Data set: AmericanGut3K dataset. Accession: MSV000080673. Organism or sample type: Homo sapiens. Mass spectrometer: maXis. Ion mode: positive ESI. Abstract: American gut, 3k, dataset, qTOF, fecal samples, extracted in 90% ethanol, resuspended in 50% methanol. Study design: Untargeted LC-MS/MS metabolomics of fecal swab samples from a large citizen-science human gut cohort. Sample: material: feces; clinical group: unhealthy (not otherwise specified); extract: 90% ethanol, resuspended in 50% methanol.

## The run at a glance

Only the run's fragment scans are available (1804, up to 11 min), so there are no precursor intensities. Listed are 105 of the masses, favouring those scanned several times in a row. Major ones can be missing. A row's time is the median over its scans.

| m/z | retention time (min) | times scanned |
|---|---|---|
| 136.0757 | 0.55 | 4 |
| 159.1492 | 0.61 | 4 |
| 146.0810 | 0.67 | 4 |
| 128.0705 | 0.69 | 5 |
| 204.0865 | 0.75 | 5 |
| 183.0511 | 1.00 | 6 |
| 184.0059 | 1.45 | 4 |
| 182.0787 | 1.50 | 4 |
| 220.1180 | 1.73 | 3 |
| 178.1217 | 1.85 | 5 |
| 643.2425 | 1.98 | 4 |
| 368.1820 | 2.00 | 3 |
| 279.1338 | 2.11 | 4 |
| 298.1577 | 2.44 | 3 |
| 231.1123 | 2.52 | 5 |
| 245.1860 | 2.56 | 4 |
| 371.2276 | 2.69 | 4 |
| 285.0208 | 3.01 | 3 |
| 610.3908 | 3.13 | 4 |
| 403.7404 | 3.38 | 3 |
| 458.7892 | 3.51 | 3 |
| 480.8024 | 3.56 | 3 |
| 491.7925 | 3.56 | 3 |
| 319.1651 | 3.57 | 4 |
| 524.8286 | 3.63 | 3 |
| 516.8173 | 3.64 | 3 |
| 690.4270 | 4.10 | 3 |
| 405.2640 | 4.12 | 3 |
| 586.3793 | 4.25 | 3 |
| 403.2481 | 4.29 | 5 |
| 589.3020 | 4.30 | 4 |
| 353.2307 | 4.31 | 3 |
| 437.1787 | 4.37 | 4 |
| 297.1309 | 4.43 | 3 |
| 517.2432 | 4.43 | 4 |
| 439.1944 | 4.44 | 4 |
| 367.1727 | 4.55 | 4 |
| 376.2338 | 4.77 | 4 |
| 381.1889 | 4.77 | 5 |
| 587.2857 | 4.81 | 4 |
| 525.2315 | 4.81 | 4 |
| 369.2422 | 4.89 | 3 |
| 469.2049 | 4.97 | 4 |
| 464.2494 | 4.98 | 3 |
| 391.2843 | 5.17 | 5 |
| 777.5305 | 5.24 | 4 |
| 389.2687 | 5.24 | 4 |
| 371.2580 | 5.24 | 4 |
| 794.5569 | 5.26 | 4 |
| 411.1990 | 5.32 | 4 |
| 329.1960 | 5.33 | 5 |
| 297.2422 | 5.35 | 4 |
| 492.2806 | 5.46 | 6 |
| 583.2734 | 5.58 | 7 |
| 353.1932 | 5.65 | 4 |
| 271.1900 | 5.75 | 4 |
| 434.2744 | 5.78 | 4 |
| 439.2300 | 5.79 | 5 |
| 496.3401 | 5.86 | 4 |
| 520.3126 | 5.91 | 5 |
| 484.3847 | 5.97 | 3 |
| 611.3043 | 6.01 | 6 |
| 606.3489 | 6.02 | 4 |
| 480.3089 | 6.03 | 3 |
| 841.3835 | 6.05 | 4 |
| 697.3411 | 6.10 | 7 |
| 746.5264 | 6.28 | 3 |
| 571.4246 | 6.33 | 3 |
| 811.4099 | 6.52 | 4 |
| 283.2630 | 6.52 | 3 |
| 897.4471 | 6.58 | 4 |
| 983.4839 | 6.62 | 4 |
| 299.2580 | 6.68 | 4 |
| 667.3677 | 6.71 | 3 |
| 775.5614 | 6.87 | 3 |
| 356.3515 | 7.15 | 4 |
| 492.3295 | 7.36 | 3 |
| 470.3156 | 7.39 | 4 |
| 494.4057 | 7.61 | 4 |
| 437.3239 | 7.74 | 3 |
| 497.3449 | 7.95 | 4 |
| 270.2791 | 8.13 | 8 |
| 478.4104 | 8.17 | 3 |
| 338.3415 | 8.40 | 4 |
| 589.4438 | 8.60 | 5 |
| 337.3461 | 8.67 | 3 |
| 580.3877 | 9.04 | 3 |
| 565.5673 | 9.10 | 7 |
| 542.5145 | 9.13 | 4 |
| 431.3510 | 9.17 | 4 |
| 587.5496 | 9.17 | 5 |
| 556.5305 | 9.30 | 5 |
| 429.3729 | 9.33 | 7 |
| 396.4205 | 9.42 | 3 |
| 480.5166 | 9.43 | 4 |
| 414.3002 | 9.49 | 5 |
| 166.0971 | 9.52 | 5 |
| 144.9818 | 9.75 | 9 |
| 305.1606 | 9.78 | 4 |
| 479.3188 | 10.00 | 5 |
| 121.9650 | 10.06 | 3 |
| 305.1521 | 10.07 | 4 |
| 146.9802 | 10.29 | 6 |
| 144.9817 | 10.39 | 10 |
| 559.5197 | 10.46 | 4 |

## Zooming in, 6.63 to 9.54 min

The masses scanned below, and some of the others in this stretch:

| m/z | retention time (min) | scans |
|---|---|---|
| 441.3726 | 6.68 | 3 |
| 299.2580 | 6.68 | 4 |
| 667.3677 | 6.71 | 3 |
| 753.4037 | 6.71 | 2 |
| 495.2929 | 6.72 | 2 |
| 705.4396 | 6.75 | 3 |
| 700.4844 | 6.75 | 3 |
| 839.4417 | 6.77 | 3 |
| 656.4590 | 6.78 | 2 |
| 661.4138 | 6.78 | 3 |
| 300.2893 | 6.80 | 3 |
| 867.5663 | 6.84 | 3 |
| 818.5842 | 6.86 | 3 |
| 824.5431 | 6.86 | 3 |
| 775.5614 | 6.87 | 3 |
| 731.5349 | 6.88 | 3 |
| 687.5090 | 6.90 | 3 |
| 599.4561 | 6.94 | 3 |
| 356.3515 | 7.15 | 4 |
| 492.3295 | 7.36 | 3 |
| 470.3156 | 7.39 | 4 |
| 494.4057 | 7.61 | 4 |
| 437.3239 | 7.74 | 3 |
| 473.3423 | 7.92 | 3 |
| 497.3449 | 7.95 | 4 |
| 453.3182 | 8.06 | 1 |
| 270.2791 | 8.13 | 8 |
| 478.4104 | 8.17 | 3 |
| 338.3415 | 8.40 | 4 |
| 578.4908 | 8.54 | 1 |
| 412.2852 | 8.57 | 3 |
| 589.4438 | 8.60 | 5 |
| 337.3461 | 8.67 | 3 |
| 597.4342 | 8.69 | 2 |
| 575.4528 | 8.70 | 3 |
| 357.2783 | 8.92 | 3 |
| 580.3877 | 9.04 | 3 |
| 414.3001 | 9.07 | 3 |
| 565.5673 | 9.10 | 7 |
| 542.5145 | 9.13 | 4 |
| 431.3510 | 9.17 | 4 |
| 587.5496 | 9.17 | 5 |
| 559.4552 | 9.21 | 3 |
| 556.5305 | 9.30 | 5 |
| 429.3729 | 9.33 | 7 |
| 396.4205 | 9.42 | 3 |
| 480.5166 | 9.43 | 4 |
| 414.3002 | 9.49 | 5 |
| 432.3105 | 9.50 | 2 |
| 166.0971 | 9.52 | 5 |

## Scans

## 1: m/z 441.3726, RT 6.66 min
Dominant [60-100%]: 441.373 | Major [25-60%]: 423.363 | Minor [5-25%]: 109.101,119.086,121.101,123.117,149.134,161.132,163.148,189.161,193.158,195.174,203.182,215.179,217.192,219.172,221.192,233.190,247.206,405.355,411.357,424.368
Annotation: Tentatively Soyaspongenol C, CC1(C)C=CC2(C)CCC3(C)C(=CCC4C5(C)CCC(O)C(C)(CO)C5CCC43C)C2C1 or a related isomer (C30H48O2, [M+H]+). Estimated probability 0.58. Likely class: Prenol lipids.
Annotated peaks:
- 109.101 C8H13+
- 119.086 C9H11+
- 121.101 C9H13+
- 123.117 C9H15+
- 161.132 C12H17+
- 163.148 C12H19+
- 193.158 C13H21O+
- 195.174 C13H23O+
- 215.179 C16H23+
- 233.190 C16H25O+
- 247.206 C17H27O+
- 423.363 C30H47O+ (H2O lost)
- 441.373 C30H49O2+ (precursor)
Ranked candidates for C30H48O2 [M+H]+:
- Soyaspongenol C, CC1(C)C=CC2(C)CCC3(C)C(=CCC4C5(C)CCC(O)C(C)(CO)C5CCC43C)C2C1, p=0.27
- CC1(C)CCC23CCC4(C)C(CCC5C6(C)CC(=O)CC(C)(C)C6CCC54C)C2C1OC3, p=0.11
- allobetulone, CC1(C)CCC23CCC4(C)C(CCC5C6(C)CCC(=O)C(C)(C)C6CCC54C)C2C1OC3, p=0.08
- other, p=0.54

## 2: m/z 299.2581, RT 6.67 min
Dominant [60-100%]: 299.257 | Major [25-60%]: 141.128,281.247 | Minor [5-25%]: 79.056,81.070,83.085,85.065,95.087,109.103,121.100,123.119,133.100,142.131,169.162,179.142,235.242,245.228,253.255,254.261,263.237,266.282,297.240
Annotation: Ion formula C18H35O3+; adduct and structure open.

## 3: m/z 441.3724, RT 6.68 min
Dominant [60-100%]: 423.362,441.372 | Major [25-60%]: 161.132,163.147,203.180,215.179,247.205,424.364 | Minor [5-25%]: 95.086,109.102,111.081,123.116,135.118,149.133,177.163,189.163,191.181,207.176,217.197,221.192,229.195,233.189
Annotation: Ion formula C30H49O2+; adduct and structure open. Estimated probability 1.00. Likely class: Prenol lipids.
Annotated peaks:
- 95.086 C7H11+
- 111.081 C7H11O+
- 123.116 C9H15+
- 149.133 C11H17+
- 161.132 C12H17+
- 163.147 C12H19+
- 177.163 C13H21+
- 189.163 C14H21+
- 203.180 C15H23+
- 215.179 C16H23+
- 229.195 C17H25+
- 233.189 C16H25O+
- 247.205 C17H27O+
- 423.362 C30H47O+ (H2O lost)
- 441.372 C30H49O2+ (precursor)

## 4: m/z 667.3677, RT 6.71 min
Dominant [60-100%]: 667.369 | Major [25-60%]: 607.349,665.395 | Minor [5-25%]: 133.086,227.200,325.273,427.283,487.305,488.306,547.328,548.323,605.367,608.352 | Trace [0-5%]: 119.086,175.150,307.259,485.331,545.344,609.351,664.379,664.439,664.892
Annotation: Neutral losses: C6H12O6 to 487.305. Low-mass fragments fit 119.086 C9H11+.

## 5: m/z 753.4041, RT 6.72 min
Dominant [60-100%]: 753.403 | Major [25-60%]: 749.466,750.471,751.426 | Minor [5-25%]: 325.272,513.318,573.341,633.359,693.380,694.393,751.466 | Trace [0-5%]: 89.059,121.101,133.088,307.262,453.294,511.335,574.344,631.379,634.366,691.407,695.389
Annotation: Neutral losses: C2H4O2 to 693.380, C6H12O6 to 573.341. Low-mass fragments fit 121.101 C9H13+, 89.059 C4H9O2+.

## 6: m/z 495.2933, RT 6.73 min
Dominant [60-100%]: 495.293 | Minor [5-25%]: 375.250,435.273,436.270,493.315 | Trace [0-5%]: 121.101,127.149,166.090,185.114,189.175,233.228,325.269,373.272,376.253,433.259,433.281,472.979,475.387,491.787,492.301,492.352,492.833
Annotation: Ion formula probably C25H44NaO8+. Estimated probability 0.57.
Annotated peaks:
- 121.101 C9H13+
- 127.149 C9H19+
- 185.114 C8H18NaO3+
- 325.269 C18H38NaO3+
- 433.281 C22H41O8+ (C3H3Na lost)
- 495.293 C25H44NaO8+ (precursor)

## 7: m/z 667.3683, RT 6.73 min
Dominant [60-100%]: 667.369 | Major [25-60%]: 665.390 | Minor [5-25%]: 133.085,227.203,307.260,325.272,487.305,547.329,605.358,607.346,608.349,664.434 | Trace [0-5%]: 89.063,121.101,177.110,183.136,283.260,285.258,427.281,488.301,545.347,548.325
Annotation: Neutral losses: C2H4O2 to 607.346, C6H12O6 to 487.305. Low-mass fragments fit 121.101 C9H13+.

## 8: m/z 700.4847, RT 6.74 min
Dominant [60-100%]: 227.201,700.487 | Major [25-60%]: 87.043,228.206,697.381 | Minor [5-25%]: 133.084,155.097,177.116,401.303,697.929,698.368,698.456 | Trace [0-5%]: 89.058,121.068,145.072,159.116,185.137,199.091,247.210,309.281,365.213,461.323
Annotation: Tentatively CCCCCCCCCCCC(=O)OCCOCCOCCOCCOCCOCCOCCOCCOCCOCCOC(C)=O or a related isomer (C34H66O13, [M+NH4]+). A better scan would help confirm this. Estimated probability 0.69.
Annotated peaks:
- 87.043 C4H7O2+
- 159.116 C12H15+
- 227.201 C14H27O2+
- 700.487 C34H70NO13+ (precursor)

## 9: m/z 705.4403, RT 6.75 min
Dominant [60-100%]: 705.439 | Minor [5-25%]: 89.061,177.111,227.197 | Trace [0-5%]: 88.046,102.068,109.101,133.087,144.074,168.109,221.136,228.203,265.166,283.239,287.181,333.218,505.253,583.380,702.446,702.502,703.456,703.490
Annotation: Elutes with scan 8, and together they fit one molecule, C34H66O13, as [M+NH4]+ there and [M+Na]+ here. That would make the ion C34H66NaO13+.

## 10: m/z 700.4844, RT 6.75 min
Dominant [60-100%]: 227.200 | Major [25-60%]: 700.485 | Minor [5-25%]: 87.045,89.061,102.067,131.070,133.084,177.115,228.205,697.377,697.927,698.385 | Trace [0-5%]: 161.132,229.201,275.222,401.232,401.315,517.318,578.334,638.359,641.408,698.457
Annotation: Likely CCCCCCCCCCCC(=O)OCCOCCOCCOCCOCCOCCOCCOCCOCCOCCOC(C)=O or a close isomer (C34H66O13, [M+NH4]+). Estimated probability 0.74. Likely class: Fatty Acyls.
Annotated peaks:
- 87.045 C4H7O2+
- 89.061 C4H9O2+
- 131.070 C6H11O3+
- 161.132 C12H17+
- 177.115 C11H15NO+•
- 227.200 C14H27O2+
- 275.222 C15H31O4+
- 700.485 C34H70NO13+ (precursor)

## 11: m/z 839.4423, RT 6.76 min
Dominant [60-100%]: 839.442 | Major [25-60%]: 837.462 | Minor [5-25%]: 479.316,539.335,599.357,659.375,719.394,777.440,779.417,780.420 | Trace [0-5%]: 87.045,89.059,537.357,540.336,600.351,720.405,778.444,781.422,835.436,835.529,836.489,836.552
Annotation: Ion formula probably C41H68NaO16+. A better scan would help confirm this. Estimated probability 0.78.
Annotated peaks:
- 87.045 C4H7O2+
- 89.059 C4H9O2+
- 539.335 C31H48NaO6+
- 599.357 C33H52NaO8+
- 600.351 C31H52O11+•
- 659.375 C35H56NaO10+
- 777.440 C40H66NaO13+ (CH2O3 lost)
- 778.444 C40H67NaO13+•
- 779.417 C39H64NaO14+ (C2H4O2 lost)
- 839.442 C41H68NaO16+ (precursor)

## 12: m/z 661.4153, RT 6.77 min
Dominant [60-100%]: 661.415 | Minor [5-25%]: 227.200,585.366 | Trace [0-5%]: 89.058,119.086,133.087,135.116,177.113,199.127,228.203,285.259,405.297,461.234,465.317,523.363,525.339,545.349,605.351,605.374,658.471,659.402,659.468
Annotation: Ion formula probably C34H61O12+. A better scan would help confirm this.

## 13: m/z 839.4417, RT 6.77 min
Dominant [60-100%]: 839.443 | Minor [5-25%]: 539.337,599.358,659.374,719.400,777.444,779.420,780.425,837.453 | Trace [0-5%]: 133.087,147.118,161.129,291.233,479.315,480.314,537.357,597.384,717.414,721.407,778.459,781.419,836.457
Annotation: Ion formula probably C41H68NaO16+. A better scan would help confirm this.

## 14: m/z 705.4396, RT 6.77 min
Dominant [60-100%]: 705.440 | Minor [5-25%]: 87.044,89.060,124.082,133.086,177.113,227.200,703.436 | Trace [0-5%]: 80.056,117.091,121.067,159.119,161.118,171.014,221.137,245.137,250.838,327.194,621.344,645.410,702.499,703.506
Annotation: Appears at about the same time as scan 10, and the two masses fit one molecule, C34H66O13, as [M+NH4]+ there and [M+Na]+ here. That would make the ion C34H66NaO13+.
Annotated peaks:
- 87.044 C4H7O2+
- 89.060 C4H9O2+
- 117.091 C6H13O2+
- 161.118 C8H17O3+
- 177.113 C8H17O4+
- 221.137 C10H21O5+
- 227.200 C14H27O2+
- 245.137 C12H21O5+
- 621.344 C28H54NaO13+ (C6H12 lost)
- 705.440 C34H66NaO13+ (precursor)
Ranked candidates for C34H66O13 [M+Na]+:
- CCCCCCCCCCCCCC(=O)OCCOCCOCCOCCOCCOCCOCCOCCOCCOCC(=O)O (in silico), p=0.17
- other, p=0.83

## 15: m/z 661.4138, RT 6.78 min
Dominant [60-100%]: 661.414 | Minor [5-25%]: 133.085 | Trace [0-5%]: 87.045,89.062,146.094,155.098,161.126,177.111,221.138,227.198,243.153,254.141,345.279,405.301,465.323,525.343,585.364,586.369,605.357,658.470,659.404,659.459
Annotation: Ion formula C32H62NaO12+; adduct and structure open. A better scan would help confirm this.

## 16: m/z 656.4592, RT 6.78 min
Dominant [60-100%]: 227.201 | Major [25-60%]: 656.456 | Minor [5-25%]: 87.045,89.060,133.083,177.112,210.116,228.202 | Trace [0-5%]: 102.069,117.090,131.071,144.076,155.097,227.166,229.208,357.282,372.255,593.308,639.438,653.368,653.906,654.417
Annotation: Ion formula probably C32H66NO12+. A better scan would help confirm this. Estimated probability 0.78.
Annotated peaks:
- 87.045 C4H7O2+
- 89.060 C4H9O2+
- 177.112 C8H17O4+
- 227.201 C14H27O2+
- 656.456 C32H66NO12+ (precursor)

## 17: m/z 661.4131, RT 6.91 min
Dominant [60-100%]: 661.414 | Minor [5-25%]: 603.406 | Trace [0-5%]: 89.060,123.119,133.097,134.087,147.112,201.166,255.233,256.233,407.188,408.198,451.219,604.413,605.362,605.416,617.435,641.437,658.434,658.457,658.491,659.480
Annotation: C32H62NaO12+; most likely C32H62O12 as [M+Na]+. No structure assigned. Estimated probability 0.94. Likely class: Carboxylic acids and derivatives.
Annotated peaks:
- 89.060 C4H9O2+
- 255.233 C16H31O2+
- 451.219 C20H35O11+
- 661.414 C32H62NaO12+ (precursor)
Ranked candidates for C32H62O12 [M+Na]+:
- CCCCCCCCCCCCCC(=O)OCCOCCOCCOCCOCCOCCOCCOCCOCC(=O)O (in silico), p=0.23
- other, p=0.77

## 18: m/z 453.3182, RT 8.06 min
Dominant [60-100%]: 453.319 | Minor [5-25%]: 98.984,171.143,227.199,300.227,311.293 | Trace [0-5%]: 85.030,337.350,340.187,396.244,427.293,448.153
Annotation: Ion formula C24H46NaO6+; adduct and structure open. Another ion of the same compound would help confirm this. Estimated probability 0.94.
Annotated peaks:
- 227.199 C14H27O2+
- 311.293 C20H39O2+
- 453.319 C24H46NaO6+ (precursor)

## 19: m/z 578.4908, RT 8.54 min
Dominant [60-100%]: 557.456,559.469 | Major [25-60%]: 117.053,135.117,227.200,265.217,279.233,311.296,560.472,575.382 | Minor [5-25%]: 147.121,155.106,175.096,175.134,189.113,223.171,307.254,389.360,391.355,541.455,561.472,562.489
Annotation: Low-mass fragments fit 135.117 C10H15+, 117.053 C5H9O3+.

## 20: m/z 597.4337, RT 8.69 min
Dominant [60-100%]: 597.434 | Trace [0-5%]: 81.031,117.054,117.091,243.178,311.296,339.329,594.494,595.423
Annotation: Ion formula probably C32H62NaO8+. Another ion of the same compound would help confirm this.

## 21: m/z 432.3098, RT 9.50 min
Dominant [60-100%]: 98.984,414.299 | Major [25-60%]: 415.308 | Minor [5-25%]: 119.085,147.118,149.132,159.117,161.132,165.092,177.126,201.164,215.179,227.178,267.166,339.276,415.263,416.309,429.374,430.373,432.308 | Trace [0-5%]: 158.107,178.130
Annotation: Ion formula C26H42NO4+; adduct and structure open. Estimated probability 0.98.
Annotated peaks:
- 119.085 C9H11+
- 149.132 C11H17+
- 159.117 C12H15+
- 161.132 C12H17+
- 201.164 C15H21+
- 215.179 C16H23+
- 227.178 C17H23+
- 414.299 C26H40NO3+ (H2O lost)
- 415.308 C26H41NO3+•
- 432.308 C26H42NO4+ (precursor)

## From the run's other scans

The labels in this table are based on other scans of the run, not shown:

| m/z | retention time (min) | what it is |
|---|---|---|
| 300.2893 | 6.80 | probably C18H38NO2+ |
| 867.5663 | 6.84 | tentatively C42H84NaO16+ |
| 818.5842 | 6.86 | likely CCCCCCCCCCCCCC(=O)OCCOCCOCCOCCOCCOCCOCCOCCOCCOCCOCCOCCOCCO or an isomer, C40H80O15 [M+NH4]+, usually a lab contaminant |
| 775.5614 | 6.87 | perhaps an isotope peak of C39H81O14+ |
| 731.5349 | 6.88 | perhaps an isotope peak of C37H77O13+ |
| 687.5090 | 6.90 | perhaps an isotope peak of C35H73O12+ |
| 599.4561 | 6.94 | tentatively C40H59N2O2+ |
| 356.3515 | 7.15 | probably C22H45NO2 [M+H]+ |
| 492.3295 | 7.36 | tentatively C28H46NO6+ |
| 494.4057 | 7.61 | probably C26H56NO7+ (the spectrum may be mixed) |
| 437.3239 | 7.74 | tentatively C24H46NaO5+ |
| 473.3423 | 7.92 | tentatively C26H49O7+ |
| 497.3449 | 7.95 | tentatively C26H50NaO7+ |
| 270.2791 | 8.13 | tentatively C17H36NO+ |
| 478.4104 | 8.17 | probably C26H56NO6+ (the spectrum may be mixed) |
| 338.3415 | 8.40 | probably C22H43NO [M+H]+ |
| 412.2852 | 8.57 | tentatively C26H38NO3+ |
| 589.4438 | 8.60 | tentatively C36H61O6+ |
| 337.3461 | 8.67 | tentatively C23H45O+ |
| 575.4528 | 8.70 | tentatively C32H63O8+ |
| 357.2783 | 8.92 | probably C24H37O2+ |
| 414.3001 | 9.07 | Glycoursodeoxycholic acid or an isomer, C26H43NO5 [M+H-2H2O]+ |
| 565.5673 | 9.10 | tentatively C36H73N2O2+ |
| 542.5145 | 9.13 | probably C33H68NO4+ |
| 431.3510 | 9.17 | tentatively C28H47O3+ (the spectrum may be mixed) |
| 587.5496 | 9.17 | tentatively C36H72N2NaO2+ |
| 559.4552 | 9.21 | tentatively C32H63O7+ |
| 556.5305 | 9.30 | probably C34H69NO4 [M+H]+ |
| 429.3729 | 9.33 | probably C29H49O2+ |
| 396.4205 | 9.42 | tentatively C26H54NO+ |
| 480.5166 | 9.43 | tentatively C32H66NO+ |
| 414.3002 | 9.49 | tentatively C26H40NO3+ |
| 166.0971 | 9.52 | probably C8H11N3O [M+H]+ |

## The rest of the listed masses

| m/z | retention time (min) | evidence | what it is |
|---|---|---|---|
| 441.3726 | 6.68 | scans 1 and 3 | tentatively Soyaspongenol C or an isomer, C30H48O2 [M+H]+ |
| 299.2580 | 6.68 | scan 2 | probably C18H35O3+ |
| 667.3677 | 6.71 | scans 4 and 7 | no label |
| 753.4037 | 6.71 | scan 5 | no label |
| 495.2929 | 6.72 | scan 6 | tentatively C25H44NaO8+ |
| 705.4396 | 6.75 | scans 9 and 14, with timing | probably [M+Na]+ of the molecule that gives 700.4844 (C34H66O13), usually a lab contaminant |
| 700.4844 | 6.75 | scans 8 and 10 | likely CCCCCCCCCCCC(=O)OCCOCCOCCOCCOCCOCCOCCOCCOCCOCCOC(C)=O or an isomer, C34H66O13 [M+NH4]+, usually a lab contaminant |
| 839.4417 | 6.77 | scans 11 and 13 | tentatively C41H68NaO16+ |
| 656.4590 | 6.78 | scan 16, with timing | probably [M+NH4]+ of the molecule that gives 661.4138 (C32H62O12) |
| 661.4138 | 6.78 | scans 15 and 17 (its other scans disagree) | probably C32H62O12 [M+Na]+ |
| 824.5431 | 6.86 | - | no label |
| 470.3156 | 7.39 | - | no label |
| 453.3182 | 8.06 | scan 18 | probably C24H46NaO6+ |
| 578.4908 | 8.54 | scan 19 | no label |
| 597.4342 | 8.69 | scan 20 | tentatively C32H62NaO8+ |
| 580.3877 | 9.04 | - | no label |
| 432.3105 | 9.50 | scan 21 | C26H42NO4+ |

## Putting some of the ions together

- At 6.75 min, 2 masses probably come from one molecule, likely CCCCCCCCCCCC(=O)OCCOCCOCCOCCOCCOCCOCCOCCOCCOCCOC(C)=O or an isomer (C34H66O13), usually a lab contaminant: 700.4844 [M+NH4]+ and 705.4396 [M+Na]+.
- At 6.78 min, 2 masses probably come from one molecule, C32H62O12: 661.4138 [M+Na]+ and 656.4590 [M+NH4]+.